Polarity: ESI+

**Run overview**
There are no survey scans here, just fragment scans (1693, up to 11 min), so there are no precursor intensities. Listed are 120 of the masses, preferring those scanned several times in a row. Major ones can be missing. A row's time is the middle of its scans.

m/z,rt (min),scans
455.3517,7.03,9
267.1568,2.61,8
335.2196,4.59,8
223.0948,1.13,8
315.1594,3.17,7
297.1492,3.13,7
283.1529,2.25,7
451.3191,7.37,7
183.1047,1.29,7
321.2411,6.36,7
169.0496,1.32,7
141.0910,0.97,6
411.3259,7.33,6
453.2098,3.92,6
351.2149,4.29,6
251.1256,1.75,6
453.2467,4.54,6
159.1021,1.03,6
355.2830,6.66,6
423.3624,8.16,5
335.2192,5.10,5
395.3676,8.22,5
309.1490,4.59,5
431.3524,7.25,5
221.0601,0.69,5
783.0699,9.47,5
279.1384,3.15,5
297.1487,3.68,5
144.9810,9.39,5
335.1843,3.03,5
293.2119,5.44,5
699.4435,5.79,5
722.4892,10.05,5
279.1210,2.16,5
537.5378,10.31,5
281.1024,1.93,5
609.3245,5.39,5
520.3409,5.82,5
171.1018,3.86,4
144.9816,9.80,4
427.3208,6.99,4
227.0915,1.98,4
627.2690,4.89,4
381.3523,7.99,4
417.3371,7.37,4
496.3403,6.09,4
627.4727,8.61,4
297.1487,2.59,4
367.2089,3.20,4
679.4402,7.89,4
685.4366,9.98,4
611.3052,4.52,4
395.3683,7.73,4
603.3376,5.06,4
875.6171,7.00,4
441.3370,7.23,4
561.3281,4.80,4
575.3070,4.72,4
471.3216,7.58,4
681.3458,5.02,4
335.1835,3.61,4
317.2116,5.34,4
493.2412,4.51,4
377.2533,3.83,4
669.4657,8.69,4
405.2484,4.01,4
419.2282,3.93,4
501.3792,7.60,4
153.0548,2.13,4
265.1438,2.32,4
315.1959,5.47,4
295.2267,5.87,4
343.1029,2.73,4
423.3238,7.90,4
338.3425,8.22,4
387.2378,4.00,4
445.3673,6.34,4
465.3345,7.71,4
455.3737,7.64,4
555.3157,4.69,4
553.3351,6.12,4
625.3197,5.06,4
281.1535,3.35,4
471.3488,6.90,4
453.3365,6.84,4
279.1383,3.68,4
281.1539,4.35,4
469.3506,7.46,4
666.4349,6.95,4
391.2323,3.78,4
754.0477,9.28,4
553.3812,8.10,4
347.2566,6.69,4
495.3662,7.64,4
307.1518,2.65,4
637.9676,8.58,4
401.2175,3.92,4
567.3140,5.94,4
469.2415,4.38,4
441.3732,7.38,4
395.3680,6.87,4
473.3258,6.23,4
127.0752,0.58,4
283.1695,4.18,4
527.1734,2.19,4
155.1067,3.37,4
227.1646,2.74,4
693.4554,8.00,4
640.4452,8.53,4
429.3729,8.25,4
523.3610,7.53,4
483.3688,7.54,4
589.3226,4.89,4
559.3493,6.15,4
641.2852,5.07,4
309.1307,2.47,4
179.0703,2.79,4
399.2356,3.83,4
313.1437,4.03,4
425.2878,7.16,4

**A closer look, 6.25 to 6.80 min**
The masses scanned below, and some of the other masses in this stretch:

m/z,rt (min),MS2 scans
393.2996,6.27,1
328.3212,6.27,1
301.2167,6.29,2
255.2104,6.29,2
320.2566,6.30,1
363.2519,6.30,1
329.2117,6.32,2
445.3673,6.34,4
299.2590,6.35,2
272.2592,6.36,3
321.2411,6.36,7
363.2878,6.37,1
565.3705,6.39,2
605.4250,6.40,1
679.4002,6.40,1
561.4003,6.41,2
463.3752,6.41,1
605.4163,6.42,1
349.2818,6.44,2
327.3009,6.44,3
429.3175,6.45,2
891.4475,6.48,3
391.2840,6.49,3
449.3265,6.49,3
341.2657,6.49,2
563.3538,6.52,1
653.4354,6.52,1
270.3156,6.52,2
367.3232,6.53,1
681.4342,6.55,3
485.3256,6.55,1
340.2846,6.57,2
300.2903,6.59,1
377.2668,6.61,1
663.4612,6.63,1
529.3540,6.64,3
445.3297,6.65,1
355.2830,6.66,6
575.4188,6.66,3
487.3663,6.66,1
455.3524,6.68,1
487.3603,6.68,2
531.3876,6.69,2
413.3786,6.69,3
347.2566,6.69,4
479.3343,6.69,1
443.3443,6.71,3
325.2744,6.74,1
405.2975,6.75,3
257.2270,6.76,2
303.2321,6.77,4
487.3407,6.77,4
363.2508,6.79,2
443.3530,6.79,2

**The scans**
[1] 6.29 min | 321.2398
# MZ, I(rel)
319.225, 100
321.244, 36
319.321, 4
Ion formula C18H34NaO3+; adduct and structure open. Another ion of the same compound would help confirm this.

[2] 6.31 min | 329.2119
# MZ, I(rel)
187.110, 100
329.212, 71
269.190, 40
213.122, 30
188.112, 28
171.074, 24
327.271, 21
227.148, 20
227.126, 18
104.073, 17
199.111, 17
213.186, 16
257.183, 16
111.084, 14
C21H29O3+; most likely C21H28O3 as [M+H]+. No structure assigned.

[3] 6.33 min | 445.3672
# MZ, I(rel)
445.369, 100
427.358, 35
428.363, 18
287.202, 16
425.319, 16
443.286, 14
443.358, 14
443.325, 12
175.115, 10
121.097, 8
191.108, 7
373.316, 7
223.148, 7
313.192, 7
Ion formula C29H49O3+; adduct and structure open.

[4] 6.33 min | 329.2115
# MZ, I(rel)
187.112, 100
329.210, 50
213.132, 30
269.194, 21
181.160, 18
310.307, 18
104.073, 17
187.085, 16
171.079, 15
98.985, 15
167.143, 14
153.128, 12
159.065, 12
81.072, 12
C21H29O3+; most likely C21H28O3 as [M+H]+. No structure assigned.

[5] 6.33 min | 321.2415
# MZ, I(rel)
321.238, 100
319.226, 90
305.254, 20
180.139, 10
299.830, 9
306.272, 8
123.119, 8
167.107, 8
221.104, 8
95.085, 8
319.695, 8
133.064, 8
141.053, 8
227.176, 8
Ion formula probably C18H34NaO3+. Another ion of the same compound would help confirm this.

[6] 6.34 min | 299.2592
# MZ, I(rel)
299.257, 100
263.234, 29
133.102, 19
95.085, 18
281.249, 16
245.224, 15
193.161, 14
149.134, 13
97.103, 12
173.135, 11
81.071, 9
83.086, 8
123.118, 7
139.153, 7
Ion formula probably C18H35O3+.

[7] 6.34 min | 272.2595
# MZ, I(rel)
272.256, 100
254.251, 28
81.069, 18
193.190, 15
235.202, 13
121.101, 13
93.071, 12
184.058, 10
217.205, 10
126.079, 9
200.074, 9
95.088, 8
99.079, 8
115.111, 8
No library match. No confident formula.

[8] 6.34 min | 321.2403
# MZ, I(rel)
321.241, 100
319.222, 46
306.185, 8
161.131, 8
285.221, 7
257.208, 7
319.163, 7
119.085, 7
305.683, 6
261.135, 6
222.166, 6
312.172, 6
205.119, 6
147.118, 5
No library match. No confident formula. Fragments with one fitting formula: 119.085 C9H11+.

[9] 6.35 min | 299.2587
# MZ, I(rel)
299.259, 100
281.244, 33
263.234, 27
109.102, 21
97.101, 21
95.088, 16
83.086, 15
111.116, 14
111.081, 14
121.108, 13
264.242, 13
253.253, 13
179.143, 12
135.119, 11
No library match. No confident formula. Mass differences fit CH2O2 to 253.253. Fragments with one fitting formula: 111.116 C8H15+, 111.081 C7H11O+, 97.101 C7H13+, 83.086 C6H11+.

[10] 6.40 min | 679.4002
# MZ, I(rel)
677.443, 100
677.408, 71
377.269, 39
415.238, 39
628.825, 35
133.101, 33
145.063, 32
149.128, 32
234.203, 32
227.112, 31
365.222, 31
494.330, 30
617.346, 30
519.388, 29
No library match. No confident formula. Fragments with one fitting formula: 149.128 C6H17N2O2+, 133.101 C10H13+.

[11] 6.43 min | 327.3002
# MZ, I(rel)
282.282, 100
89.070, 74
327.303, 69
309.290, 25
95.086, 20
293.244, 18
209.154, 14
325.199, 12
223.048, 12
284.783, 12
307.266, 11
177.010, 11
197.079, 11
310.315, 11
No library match. No confident formula. Mass differences fit H2O to 309.290. Fragments with one fitting formula: 95.086 C7H11+, 89.070 C3H9N2O+.

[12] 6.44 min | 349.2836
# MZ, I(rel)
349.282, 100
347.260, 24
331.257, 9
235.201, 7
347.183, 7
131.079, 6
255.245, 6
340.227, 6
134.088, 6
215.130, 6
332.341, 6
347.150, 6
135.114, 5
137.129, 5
Ion formula C19H38N2NaO2+; adduct and structure open. Another ion of the same compound would help confirm this.

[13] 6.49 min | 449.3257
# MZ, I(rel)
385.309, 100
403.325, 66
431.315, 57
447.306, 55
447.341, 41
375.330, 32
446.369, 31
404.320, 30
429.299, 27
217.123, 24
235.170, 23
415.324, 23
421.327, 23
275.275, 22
Ion formula C27H45O5+; adduct and structure open.

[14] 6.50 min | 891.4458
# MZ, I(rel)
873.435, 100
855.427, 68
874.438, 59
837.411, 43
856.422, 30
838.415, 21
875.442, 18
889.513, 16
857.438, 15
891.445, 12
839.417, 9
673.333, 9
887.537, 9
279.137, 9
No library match. No confident formula. Mass differences fit H2O to 873.435, 3 H2O to 837.411.

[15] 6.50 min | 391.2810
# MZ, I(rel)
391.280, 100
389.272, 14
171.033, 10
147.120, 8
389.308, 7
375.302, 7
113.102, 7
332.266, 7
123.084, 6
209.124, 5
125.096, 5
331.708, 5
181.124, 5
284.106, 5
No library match. No confident formula. Fragments with one fitting formula: 125.096 C8H13O+.

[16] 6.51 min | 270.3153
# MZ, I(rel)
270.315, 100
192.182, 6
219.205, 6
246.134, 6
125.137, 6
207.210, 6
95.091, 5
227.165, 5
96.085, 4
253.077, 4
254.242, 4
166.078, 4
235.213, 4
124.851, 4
Ion formula probably C18H40N+.

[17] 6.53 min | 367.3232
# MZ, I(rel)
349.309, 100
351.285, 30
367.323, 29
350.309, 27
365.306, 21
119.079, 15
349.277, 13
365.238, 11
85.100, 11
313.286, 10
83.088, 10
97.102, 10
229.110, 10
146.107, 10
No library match. No confident formula. Fragments with one fitting formula: 97.102 C7H13+, 85.100 C6H13+.

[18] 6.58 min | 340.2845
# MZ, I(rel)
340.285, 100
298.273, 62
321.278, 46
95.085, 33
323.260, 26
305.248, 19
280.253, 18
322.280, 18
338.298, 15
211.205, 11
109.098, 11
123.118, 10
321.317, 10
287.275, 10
Ion formula C20H38NO3+; adduct and structure open.

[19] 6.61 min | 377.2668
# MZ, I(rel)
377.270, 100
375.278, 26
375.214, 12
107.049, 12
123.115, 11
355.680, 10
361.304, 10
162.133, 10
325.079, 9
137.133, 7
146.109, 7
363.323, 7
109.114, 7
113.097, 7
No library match. No confident formula. Fragments with one fitting formula: 137.133 C10H17+, 107.049 C7H7O+.

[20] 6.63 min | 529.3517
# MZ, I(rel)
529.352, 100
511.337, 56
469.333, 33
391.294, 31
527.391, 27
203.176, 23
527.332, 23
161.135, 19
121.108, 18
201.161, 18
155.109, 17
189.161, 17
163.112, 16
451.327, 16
Ion formula C32H49O6+; adduct and structure open. This scan alone may not settle the call. Some main peaks are unassigned, so the spectrum may be mixed.

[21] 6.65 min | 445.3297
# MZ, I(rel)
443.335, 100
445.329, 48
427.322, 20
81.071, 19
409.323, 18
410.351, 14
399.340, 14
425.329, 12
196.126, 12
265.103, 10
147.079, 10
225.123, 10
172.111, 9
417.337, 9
Ion formula probably C28H45O4+. This scan alone may not settle the call.

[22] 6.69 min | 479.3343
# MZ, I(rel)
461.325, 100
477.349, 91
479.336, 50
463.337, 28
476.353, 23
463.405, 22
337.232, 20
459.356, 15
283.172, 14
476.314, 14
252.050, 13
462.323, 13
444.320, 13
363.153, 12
Ion formula probably C26H48NaO6+.

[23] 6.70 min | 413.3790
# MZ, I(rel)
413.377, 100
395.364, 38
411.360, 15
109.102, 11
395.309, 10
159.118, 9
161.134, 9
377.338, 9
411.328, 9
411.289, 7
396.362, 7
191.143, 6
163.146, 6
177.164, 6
Ion formula probably C29H49O+.

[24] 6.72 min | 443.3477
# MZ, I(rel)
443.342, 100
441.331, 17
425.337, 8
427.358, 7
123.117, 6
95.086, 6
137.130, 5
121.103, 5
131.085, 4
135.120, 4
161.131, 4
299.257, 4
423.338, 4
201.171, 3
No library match. No confident formula. Mass differences fit H2O to 425.337. Fragments with one fitting formula: 131.085 C10H11+.

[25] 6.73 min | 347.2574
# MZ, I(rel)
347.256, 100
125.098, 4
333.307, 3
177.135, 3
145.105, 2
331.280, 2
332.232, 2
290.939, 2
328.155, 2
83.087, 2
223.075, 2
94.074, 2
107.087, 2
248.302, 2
Ion formula probably C20H36NaO3+. Another ion of the same compound would help confirm this.

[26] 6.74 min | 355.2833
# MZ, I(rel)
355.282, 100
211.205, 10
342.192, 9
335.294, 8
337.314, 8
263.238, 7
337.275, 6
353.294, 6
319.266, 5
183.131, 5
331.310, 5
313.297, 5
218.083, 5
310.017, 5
Ion formula probably C21H39O4+.

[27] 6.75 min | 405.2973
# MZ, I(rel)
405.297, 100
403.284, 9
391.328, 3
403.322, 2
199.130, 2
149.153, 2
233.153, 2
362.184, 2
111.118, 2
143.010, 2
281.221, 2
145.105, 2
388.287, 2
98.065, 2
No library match. No confident formula.

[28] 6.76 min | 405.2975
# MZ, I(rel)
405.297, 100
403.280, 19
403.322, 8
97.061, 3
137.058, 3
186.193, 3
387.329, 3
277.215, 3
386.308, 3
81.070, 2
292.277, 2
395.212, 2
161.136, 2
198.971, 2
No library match. No confident formula. Fragments with one fitting formula: 81.070 C6H9+.

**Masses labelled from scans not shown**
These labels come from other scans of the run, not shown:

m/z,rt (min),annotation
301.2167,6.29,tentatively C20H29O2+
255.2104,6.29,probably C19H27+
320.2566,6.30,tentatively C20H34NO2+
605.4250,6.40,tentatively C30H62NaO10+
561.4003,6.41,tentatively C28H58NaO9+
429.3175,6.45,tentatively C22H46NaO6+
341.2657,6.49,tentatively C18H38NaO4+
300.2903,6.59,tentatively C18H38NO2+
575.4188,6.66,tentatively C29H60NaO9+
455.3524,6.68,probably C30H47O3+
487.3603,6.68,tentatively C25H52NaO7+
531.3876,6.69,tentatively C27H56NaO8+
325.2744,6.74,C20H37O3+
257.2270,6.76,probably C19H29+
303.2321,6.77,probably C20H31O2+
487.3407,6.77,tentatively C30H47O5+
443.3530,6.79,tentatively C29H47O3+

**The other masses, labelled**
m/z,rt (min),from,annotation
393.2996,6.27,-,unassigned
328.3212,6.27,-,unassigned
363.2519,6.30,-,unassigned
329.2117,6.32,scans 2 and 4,probably C21H28O3 [M+H]+
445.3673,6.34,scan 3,probably C29H49O3+
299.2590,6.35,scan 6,tentatively C18H35O3+
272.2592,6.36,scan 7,unassigned
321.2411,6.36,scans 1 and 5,probably C18H34NaO3+
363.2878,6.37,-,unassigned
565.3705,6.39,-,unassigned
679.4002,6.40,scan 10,unassigned
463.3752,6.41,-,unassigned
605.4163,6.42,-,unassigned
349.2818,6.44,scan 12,probably C19H38N2NaO2+
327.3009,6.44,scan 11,unassigned
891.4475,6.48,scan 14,unassigned
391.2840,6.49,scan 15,unassigned
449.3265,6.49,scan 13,probably C27H45O5+
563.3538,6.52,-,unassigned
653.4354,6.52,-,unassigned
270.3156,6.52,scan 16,tentatively C18H40N+
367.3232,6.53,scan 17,unassigned
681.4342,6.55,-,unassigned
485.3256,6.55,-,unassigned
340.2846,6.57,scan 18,probably C20H38NO3+
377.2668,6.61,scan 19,unassigned
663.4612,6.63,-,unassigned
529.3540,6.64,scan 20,probably C32H49O6+ (the spectrum may be mixed)
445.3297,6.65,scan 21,tentatively C28H45O4+
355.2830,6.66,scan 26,tentatively C21H39O4+
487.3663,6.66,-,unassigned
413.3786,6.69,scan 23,tentatively C29H49O+
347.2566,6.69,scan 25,tentatively C20H36NaO3+
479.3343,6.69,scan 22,tentatively C26H48NaO6+
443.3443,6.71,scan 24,unassigned
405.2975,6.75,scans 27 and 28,unassigned
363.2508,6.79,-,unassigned